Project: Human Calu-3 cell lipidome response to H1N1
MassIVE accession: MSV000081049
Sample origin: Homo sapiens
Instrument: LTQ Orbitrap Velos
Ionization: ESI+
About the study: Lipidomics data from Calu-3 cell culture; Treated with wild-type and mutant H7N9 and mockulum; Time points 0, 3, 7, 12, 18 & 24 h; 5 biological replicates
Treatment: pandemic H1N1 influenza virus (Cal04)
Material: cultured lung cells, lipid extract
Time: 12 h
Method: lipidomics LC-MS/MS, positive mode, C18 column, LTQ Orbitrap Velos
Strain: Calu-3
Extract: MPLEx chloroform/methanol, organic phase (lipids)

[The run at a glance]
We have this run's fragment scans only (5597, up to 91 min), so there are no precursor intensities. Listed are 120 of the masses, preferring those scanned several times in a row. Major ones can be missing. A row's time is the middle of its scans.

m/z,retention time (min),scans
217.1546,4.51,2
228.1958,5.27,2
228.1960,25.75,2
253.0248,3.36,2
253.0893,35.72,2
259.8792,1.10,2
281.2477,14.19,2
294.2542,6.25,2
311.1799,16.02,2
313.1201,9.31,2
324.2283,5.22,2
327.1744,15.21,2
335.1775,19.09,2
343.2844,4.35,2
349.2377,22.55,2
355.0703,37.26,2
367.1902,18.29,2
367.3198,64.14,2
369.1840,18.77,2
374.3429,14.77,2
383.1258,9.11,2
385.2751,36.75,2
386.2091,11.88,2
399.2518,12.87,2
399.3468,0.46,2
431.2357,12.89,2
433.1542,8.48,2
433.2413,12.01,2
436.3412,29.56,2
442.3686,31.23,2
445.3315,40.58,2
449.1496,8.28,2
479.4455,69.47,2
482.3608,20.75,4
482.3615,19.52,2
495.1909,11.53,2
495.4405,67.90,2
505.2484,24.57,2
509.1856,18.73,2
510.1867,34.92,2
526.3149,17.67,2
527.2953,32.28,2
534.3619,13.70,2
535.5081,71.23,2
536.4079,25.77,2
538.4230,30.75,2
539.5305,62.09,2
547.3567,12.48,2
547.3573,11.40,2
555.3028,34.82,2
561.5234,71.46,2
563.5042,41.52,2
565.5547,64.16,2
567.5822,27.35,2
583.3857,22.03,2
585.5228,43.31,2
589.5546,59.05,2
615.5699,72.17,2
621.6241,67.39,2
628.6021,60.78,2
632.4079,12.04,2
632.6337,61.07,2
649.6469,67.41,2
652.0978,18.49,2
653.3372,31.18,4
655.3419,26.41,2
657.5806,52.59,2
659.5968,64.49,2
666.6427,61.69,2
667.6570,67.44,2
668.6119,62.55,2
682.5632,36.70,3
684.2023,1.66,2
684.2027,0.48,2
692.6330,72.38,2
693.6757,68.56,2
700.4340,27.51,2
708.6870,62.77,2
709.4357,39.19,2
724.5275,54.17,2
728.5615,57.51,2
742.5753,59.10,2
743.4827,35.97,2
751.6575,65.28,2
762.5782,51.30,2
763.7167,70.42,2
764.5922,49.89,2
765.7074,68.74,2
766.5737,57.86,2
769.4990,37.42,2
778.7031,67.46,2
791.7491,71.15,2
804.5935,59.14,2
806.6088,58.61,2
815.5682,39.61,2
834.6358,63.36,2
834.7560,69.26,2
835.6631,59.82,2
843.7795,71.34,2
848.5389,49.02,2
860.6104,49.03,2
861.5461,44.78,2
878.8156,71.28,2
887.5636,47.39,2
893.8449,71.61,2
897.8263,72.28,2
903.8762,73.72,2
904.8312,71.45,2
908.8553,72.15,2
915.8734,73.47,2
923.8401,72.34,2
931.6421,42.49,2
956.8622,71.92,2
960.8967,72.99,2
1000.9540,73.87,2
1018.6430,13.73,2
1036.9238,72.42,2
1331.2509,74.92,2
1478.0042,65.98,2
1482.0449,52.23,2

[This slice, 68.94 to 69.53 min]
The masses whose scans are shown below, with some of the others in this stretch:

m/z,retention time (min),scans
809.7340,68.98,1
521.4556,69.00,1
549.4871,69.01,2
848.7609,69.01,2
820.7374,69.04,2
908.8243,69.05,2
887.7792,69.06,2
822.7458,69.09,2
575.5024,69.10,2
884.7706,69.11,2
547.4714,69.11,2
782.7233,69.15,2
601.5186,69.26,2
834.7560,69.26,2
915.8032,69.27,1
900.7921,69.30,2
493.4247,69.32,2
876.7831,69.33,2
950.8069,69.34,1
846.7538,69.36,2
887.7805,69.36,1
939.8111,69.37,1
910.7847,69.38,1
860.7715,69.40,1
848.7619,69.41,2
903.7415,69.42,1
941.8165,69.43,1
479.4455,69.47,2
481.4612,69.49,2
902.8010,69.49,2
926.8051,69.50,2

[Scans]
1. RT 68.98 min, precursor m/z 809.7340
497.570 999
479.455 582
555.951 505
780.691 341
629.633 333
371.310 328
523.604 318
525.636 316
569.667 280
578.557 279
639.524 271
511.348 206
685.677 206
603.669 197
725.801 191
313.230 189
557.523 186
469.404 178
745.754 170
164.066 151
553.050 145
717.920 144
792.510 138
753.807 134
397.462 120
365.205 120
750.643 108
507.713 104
Ion formula probably C49H97N2O6+. This ion alone may not settle the call.

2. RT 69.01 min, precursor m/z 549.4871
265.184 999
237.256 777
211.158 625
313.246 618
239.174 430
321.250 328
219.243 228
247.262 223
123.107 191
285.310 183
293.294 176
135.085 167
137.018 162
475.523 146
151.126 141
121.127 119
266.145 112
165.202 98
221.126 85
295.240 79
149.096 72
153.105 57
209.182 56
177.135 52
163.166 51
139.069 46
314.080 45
Ion formula probably C35H65O4+. This scan alone may not settle the call.

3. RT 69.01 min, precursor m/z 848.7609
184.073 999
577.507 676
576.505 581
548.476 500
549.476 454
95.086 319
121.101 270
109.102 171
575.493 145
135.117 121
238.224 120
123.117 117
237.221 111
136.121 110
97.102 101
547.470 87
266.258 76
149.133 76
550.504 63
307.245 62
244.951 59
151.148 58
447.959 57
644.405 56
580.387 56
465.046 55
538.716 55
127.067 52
By mass alone: 151.148 C11H19+, 149.133 C11H17+, 135.117 C10H15+, 123.117 C9H15+, 121.101 C9H13+, 109.102 C8H13+, 97.102 C7H13+, 95.086 C7H11+.

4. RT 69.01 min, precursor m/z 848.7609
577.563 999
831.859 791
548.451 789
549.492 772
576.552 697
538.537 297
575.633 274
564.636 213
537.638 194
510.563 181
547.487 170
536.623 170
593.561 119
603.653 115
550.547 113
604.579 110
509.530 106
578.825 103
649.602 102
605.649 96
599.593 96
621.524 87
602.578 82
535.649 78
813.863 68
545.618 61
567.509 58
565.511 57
Ion formula probably C53H100NO6+. The selected precursor is its M+2 isotope peak.

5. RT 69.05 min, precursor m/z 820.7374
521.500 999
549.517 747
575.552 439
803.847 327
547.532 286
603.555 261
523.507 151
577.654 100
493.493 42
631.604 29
Composition C51H98NO6+; not identified further. This scan alone may not settle the call.

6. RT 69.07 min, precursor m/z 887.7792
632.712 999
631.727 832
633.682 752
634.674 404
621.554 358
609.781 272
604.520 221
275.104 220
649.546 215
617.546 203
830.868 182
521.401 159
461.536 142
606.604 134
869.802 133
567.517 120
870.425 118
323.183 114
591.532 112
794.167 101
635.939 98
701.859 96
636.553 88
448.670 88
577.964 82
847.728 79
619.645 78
Ion formula probably C55H103N2O6+. This ion alone may not settle the call.

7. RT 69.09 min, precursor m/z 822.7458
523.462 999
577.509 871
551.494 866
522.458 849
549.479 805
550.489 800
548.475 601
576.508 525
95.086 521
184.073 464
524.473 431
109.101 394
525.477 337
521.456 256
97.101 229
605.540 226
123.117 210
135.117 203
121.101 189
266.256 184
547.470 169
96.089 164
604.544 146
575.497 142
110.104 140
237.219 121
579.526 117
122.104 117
By mass alone: 135.117 C10H15+, 123.117 C9H15+, 121.101 C9H13+, 109.101 C8H13+, 97.101 C7H13+, 95.086 C7H11+.

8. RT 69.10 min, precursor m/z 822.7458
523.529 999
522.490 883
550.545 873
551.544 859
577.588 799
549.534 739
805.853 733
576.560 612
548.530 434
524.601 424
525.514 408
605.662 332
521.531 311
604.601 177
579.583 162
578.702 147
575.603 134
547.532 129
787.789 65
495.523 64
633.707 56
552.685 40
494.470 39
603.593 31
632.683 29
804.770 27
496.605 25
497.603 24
Composition C51H98NO6+; not identified further. The selected precursor is its M+2 isotope peak.

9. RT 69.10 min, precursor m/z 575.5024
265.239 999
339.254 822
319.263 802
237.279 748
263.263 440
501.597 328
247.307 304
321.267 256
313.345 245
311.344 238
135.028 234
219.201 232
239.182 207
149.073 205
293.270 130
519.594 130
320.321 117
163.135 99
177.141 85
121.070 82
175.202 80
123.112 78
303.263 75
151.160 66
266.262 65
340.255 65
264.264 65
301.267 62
Ion formula probably C37H67O4+.

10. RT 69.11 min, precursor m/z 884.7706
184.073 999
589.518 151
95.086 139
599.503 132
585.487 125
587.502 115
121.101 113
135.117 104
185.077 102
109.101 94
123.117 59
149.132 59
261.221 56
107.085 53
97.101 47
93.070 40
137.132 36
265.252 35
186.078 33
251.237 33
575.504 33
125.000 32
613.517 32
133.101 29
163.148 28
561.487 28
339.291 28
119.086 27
By mass alone: 149.132 C11H17+, 135.117 C10H15+, 123.117 C9H15+, 121.101 C9H13+, 109.101 C8H13+, 107.085 C8H11+, 95.086 C7H11+.

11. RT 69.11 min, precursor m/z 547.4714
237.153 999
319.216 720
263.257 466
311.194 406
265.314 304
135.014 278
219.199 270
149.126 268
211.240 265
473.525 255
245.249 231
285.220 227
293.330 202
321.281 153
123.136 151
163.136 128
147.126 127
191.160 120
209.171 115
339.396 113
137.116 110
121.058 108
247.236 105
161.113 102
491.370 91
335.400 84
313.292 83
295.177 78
Composition C35H63O4+; not identified further. This scan alone may not settle the call.

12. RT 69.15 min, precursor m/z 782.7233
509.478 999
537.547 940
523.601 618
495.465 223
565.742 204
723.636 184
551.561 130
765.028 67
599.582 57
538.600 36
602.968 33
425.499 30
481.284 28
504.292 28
Ion formula probably C48H96NO6+.

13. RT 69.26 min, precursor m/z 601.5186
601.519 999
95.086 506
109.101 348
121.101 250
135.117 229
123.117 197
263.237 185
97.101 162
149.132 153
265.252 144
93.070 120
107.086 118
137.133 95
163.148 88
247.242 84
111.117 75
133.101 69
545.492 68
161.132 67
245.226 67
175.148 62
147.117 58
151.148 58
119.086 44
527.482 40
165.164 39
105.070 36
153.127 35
Likely formula C39H70O5 ([M+H-H2O]+, ion C39H69O4+).
Annotated peaks:
93.070 C7H9+
95.086 C7H11+
97.101 C7H13+
105.070 C8H9+
107.086 C8H11+
109.101 C8H13+
111.117 C8H15+
119.086 C9H11+
121.101 C9H13+
123.117 C9H15+
133.101 C10H13+
135.117 C10H15+
137.133 C10H17+
147.117 C11H15+
149.132 C11H17+
151.148 C11H19+
153.127 C10H17O+
161.132 C12H17+
163.148 C12H19+
165.164 C12H21+
175.148 C13H19+
245.226 C18H29+
247.242 C18H31+
263.237 C18H31O+
265.252 C18H33O+
527.482 C36H63O2+
545.492 C36H65O3+
601.519 C39H69O4+ (precursor)

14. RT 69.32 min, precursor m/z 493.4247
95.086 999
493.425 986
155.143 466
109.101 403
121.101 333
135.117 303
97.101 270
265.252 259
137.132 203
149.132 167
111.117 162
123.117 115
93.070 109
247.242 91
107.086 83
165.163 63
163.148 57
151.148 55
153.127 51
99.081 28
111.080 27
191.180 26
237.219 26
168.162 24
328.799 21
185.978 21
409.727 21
Composition C31H57O4+; not identified further. Likely class: Glycerolipids.
Annotated peaks:
93.070 C7H9+
95.086 C7H11+
97.101 C7H13+
107.086 C8H11+
109.101 C8H13+
111.117 C8H15+
121.101 C9H13+
123.117 C9H15+
135.117 C10H15+
137.132 C10H17+
149.132 C11H17+
151.148 C11H19+
153.127 C10H17O+
155.143 C10H19O+
163.148 C12H19+
165.163 C12H21+
247.242 C18H31+
265.252 C18H33O+
493.425 C31H57O4+ (precursor)

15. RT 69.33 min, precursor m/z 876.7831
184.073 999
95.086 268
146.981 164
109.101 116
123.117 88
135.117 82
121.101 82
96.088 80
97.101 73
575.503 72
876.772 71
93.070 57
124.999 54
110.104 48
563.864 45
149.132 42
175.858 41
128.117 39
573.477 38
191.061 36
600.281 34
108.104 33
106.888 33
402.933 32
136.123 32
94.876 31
By mass alone: 135.117 C10H15+, 123.117 C9H15+, 121.101 C9H13+, 109.101 C8H13+, 97.101 C7H13+, 95.086 C7H11+, 93.070 C7H9+.

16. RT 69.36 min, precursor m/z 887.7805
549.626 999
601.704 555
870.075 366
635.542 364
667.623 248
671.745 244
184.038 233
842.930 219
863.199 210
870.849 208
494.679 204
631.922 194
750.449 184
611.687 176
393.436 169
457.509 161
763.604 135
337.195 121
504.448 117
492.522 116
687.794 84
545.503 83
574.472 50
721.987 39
Ion formula probably C55H103N2O6+. This ion alone may not settle the call.

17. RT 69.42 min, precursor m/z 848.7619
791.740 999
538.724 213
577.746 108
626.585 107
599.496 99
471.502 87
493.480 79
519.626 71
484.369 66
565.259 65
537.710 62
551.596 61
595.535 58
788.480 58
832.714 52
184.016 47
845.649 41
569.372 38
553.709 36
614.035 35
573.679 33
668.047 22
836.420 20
Ion formula probably C53H100NO6+. The selected precursor is its M+2 isotope peak.

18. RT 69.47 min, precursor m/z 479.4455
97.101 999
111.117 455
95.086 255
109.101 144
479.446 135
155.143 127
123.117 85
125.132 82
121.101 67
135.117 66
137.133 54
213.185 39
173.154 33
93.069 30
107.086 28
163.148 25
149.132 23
Ion formula probably C31H59O3+.
Annotated peaks:
95.086 C7H11+
97.101 C7H13+
109.101 C8H13+
111.117 C8H15+
121.101 C9H13+
123.117 C9H15+
125.132 C9H17+
135.117 C10H15+
137.133 C10H17+
155.143 C10H19O+
479.446 C31H59O3+ (precursor)

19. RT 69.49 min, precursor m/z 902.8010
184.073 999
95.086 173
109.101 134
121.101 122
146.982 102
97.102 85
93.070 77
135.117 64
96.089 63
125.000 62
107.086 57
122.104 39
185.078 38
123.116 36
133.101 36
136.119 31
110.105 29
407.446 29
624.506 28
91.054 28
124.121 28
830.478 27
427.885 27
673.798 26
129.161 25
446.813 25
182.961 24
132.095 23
By mass alone: 135.117 C10H15+, 121.101 C9H13+, 109.101 C8H13+, 107.086 C8H11+, 97.102 C7H13+, 95.086 C7H11+, 93.070 C7H9+.

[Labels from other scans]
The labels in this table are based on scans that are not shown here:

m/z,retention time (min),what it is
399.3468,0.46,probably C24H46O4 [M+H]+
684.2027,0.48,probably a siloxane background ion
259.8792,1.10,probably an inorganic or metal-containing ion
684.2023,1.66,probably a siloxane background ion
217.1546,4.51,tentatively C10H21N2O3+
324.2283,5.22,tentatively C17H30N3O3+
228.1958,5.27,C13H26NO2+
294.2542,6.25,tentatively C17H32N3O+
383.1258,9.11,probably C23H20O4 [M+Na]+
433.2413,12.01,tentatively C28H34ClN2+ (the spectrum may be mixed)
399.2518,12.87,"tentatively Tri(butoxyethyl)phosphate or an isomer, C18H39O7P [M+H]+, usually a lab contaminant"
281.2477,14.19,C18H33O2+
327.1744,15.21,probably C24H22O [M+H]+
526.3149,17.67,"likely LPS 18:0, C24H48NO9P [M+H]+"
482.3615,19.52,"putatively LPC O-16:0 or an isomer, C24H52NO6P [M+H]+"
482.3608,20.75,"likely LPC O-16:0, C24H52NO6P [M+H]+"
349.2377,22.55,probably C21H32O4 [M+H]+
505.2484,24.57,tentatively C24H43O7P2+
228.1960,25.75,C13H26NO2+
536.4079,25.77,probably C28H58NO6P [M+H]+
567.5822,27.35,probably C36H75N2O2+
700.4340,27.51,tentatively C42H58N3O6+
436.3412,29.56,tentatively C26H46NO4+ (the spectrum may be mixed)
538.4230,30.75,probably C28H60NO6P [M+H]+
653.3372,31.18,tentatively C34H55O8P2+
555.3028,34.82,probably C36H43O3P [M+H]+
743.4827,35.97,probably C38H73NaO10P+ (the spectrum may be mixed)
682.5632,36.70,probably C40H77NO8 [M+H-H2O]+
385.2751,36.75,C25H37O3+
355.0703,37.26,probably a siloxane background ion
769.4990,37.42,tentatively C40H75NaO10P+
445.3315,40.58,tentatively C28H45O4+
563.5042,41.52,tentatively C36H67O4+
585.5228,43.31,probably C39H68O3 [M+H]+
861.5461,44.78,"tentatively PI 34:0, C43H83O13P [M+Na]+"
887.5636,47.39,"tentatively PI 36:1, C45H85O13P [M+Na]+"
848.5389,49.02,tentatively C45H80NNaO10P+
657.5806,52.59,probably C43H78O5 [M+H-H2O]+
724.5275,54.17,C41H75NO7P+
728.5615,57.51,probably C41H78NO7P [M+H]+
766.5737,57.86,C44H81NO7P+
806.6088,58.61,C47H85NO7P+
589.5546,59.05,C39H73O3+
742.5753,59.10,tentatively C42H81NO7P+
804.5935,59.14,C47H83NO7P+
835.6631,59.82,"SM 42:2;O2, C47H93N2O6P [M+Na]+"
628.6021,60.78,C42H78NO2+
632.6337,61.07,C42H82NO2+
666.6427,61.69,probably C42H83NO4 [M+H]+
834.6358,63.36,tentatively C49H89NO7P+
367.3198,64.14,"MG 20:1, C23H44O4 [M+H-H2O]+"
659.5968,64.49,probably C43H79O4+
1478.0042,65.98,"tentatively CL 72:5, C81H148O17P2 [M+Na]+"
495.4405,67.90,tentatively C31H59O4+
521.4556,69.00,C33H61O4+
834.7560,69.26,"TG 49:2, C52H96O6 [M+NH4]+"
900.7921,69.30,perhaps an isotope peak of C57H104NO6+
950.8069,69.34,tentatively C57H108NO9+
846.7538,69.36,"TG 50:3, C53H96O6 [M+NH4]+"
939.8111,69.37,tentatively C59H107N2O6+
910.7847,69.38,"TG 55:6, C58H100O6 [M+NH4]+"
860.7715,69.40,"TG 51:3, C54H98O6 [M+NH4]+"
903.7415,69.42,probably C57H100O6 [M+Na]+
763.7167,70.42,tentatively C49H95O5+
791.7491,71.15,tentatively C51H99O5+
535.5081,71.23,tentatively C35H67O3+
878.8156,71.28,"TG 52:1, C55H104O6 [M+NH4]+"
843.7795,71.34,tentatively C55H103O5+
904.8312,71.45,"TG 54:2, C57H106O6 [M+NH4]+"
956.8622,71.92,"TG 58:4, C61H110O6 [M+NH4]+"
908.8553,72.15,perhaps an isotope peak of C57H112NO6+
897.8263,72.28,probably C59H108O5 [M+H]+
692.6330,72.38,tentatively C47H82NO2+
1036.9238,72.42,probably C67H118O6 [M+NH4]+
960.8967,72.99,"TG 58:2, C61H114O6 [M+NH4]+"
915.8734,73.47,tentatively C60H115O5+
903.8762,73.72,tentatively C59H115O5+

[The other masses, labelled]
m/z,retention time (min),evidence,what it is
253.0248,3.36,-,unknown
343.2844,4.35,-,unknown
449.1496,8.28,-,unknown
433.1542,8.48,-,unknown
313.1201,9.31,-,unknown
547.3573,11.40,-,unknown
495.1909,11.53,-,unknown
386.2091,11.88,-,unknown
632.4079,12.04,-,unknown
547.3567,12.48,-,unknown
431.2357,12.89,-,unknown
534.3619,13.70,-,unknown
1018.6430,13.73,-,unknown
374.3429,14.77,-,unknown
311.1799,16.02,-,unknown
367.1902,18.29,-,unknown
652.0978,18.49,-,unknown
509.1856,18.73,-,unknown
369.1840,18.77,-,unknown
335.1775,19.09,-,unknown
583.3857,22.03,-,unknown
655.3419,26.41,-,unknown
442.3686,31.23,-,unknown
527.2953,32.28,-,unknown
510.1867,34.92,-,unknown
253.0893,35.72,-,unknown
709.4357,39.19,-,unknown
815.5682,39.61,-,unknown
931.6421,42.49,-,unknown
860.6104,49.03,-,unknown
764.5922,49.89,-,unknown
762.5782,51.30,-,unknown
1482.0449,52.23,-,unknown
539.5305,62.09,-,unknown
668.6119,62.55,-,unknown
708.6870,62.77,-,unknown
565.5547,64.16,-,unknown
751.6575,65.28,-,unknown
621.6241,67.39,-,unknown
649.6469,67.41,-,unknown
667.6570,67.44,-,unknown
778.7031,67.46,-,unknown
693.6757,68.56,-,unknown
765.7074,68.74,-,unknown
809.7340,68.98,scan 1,tentatively C49H97N2O6+
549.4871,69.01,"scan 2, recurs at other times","tentatively C35H65O4+ (perhaps background, or a peak's tail)"
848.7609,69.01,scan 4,perhaps an isotope peak of C53H100NO6+
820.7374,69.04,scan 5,probably C51H98NO6+
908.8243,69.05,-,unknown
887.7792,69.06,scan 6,tentatively C55H103N2O6+
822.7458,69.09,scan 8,perhaps an isotope peak of C51H98NO6+
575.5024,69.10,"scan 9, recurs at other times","tentatively C37H67O4+ (perhaps background, or a peak's tail)"
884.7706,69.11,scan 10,unknown
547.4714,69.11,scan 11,probably C35H63O4+
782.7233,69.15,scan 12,tentatively C48H96NO6+
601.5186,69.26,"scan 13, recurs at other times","probably C39H70O5 [M+H-H2O]+ (perhaps background, or a peak's tail)"
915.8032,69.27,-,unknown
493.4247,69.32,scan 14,C31H57O4+
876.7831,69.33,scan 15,unknown
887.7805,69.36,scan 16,tentatively C55H103N2O6+
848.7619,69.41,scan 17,perhaps an isotope peak of C53H100NO6+
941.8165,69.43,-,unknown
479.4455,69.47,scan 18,tentatively C31H59O3+
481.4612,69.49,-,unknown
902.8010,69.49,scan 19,unknown
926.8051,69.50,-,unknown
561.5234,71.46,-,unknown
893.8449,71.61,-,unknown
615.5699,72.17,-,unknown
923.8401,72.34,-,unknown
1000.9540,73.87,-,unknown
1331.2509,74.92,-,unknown